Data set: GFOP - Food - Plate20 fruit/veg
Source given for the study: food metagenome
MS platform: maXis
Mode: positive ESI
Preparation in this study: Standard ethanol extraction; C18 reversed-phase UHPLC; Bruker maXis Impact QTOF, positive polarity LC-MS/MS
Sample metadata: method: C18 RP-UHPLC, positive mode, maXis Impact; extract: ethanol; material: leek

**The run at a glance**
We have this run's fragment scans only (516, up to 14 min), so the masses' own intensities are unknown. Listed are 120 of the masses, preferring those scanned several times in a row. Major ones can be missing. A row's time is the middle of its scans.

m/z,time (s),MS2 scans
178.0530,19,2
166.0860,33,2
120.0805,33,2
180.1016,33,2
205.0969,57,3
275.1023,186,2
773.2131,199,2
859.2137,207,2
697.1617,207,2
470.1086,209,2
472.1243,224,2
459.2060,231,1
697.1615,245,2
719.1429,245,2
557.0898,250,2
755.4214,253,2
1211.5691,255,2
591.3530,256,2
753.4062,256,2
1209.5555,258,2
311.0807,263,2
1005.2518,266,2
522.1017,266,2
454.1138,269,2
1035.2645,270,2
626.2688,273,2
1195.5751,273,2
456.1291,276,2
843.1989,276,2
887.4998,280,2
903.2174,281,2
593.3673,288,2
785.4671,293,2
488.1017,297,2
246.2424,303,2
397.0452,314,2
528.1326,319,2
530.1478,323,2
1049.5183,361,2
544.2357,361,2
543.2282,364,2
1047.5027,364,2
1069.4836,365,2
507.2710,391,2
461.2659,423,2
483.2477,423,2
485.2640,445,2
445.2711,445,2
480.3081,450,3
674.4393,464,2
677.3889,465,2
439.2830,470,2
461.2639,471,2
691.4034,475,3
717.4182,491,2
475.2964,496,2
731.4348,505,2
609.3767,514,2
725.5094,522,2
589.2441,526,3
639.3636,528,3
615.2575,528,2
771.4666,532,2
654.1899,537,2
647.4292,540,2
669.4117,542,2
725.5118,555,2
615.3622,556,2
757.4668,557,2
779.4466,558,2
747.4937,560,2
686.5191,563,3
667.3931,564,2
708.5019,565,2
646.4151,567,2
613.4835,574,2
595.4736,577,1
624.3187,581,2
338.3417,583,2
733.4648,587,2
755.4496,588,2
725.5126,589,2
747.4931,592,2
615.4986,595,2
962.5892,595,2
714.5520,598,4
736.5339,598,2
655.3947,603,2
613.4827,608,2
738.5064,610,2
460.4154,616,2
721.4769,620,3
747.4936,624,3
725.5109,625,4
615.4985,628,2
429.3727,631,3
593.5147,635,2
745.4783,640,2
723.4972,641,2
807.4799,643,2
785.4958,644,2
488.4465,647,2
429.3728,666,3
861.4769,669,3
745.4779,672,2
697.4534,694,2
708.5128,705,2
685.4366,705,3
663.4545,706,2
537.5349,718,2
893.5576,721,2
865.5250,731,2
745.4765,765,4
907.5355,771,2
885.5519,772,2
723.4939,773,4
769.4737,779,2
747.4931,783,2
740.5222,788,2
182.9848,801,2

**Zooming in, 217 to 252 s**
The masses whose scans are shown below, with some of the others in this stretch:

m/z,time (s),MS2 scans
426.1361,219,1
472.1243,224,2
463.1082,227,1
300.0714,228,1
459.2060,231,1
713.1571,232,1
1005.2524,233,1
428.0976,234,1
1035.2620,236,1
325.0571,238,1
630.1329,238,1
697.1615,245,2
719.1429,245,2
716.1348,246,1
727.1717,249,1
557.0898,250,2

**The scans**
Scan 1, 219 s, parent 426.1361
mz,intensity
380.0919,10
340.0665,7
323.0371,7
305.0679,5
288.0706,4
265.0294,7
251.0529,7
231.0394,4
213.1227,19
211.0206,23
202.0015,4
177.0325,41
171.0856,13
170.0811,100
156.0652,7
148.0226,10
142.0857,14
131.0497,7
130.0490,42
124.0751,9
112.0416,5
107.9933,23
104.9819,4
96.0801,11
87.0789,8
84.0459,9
Small ions: 170.0811 C8H12NO3+, 156.0652 C7H10NO3+, 130.0490 C5H8NO3+, 96.0801 C6H10N+.

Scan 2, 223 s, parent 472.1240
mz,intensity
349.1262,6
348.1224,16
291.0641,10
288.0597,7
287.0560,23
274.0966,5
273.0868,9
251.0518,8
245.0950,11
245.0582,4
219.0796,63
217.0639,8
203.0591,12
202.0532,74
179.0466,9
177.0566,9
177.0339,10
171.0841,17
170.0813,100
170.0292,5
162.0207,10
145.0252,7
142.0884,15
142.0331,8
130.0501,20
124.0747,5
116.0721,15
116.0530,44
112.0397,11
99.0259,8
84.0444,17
Small ions: 170.0813 C8H12NO3+, 130.0501 C5H8NO3+, 112.0397 C5H6NO2+, 84.0444 C4H6NO+.

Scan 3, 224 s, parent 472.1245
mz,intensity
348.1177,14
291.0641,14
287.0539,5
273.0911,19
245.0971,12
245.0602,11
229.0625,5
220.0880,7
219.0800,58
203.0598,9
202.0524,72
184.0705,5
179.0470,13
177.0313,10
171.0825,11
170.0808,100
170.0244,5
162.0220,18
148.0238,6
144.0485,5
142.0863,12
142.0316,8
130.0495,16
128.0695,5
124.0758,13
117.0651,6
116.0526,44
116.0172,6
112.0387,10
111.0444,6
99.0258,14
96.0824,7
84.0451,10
Small ions: 170.0808 C8H12NO3+, 142.0863 C7H12NO2+, 130.0495 C5H8NO3+, 124.0758 C7H10NO+, 117.0651 C4H9N2O2+, 112.0387 C5H6NO2+, 111.0444 C6H7O2+.

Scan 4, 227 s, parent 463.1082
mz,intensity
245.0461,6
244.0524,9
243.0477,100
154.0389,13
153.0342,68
Candidate ion formulas, none certain: C22H24ClN2O5S+, score 0.14.

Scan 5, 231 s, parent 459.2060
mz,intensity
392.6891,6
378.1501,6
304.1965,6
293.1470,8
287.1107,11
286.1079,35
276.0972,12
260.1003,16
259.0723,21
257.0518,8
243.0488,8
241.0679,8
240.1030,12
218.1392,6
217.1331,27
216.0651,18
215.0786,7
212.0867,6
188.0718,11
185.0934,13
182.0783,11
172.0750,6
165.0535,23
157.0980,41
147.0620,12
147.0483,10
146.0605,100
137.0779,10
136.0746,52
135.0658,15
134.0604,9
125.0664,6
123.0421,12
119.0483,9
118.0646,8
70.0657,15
Small ions: 118.0646 C8H8N+, 70.0657 C4H8N+.

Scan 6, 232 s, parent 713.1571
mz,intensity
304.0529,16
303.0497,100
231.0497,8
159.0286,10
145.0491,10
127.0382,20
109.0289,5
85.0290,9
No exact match. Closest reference: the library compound, O=c1c(OC2OC(CO)C(OC3OC(CO)C(O)C(O)C3O)C(O)C2O)c(-c2ccc(O)c(O)c2)oc2cc(O)cc(O)c12 ([M+H]+ 627.1556), shifted by +86.0004 (+C3H2O3). Ion C30H33O20+, neutral C30H32O20. The link is tentative.
Annotated peaks:
85.0290: C4H5O2+
109.0289: C6H5O2+
127.0382: C6H7O3+
145.0491: C6H9O4+
159.0286: C6H7O5+
231.0497: C9H11O7+
303.0497: C15H11O7+

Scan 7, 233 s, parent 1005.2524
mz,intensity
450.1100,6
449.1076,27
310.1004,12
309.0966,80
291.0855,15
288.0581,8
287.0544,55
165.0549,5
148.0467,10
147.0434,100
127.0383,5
Ion formula C45H49O26+; adduct and structure open.
Annotated peaks:
127.0383: C6H7O3+
147.0434: C9H7O2+
165.0549: C9H9O3+
287.0544: C15H11O6+
291.0855: C15H15O6+
309.0966: C15H17O7+
449.1076: C21H21O11+

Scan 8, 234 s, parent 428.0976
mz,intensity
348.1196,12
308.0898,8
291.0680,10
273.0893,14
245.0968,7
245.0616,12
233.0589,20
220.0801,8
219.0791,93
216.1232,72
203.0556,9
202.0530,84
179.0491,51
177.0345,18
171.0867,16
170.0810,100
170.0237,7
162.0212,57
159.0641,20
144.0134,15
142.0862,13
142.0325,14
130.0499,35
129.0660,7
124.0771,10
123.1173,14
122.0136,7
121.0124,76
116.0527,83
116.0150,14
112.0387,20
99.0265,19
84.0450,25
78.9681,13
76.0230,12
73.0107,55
Small ions: 170.0810 C8H12NO3+, 142.0862 C7H12NO2+, 130.0499 C5H8NO3+, 129.0660 C5H9N2O2+, 123.1173 C9H15+, 112.0387 C5H6NO2+.

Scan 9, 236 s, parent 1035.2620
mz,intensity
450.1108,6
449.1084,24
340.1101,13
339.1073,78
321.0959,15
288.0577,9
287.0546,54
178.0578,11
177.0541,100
Ion formula C46H51O27+; adduct and structure open.
Annotated peaks:
177.0541: C10H9O3+
287.0546: C15H11O6+
321.0959: C16H17O7+
339.1073: C16H19O8+
449.1084: C21H21O11+

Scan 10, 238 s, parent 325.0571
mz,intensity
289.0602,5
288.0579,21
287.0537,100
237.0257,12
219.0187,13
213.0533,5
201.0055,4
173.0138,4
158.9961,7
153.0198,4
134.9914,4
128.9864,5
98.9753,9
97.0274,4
Likely metal adduct ion.

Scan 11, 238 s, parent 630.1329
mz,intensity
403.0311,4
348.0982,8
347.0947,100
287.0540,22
Candidate ion formulas, none certain: C26H29KN3O13+, score 0.12.

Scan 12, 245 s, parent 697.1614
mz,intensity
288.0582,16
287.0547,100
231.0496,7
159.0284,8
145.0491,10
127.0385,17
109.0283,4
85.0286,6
Ion formula C30H33O19+; adduct and structure open. Class: Flavonoids.
Annotated peaks:
85.0286: C4H5O2+
109.0283: C6H5O2+
127.0385: C6H7O3+
145.0491: C6H9O4+
159.0284: C6H7O5+
231.0496: C9H11O7+
287.0547: C15H11O6+

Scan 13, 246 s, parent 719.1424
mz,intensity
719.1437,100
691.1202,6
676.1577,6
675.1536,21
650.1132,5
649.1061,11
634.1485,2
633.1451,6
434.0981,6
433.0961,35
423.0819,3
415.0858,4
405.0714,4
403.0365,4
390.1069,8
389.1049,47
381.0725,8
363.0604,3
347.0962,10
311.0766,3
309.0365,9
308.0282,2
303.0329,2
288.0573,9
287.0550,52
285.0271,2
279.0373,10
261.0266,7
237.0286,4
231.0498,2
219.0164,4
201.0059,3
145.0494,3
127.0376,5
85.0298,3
Likely formula C30H32O19 ([M+Na]+, ion C30H32NaO19+).
Annotated peaks:
145.0494: C6H9O4+
231.0498: C9H11O7+
287.0550: C15H11O6+
309.0365: C15H10NaO6+
311.0766: C14H15O8+
347.0962: C14H19O10+
381.0725: C22H14NaO5+
389.1049: C14H22NaO11+
403.0365: C11H15O16+
415.0858: C17H19O12+
633.1451: C29H29O16+
675.1536: C29H32NaO17+
719.1437: C30H32NaO19+ (precursor)

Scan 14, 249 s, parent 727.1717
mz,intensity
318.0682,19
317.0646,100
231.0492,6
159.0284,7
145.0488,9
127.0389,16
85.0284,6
Ion formula C31H35O20+; adduct and structure open.
Annotated peaks:
85.0284: C4H5O2+
127.0389: C6H7O3+
145.0488: C6H9O4+
159.0284: C6H7O5+
231.0492: C9H11O7+
317.0646: C16H13O7+

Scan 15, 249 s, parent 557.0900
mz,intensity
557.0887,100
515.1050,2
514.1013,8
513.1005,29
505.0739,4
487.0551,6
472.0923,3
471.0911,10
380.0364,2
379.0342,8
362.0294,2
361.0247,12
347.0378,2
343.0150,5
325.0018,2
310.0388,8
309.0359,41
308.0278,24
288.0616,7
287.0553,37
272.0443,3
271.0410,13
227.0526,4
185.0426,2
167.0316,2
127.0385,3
Formula only (level 4): C24H22O14, [M+Na]+.
Annotated peaks:
127.0385: C6H7O3+
167.0316: C6H8NaO4+
185.0426: C6H10NaO5+
227.0526: C8H12NaO6+
271.0410: C9H12NaO8+
287.0553: C15H11O6+
308.0278: C15H9NaO6+•
309.0359: C15H10NaO6+
343.0150: C9H11O14+
471.0911: C23H19O11+
513.1005: C23H22NaO12+
557.0887: C24H22NaO14+ (precursor)

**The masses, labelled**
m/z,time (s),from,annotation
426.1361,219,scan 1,unknown
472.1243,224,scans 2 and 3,unknown
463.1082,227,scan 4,unknown
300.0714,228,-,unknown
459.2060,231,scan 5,unknown
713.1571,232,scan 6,probably C30H32O20 [M+H]+
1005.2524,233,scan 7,C45H49O26+
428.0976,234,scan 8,unknown
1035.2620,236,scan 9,C46H51O27+
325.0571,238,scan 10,probably a metal adduct ion
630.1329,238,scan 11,unknown
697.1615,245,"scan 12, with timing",probably [M+H]+ of the molecule that gives 719.1429 (C30H32O19)
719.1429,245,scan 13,probably C30H32O19 [M+Na]+
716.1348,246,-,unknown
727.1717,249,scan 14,C31H35O20+
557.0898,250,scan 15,probably C24H22O14 [M+Na]+

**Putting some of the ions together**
- At 245 s, 2 masses probably come from one molecule, C30H32O19: 719.1429 [M+Na]+ and 697.1615 [M+H]+.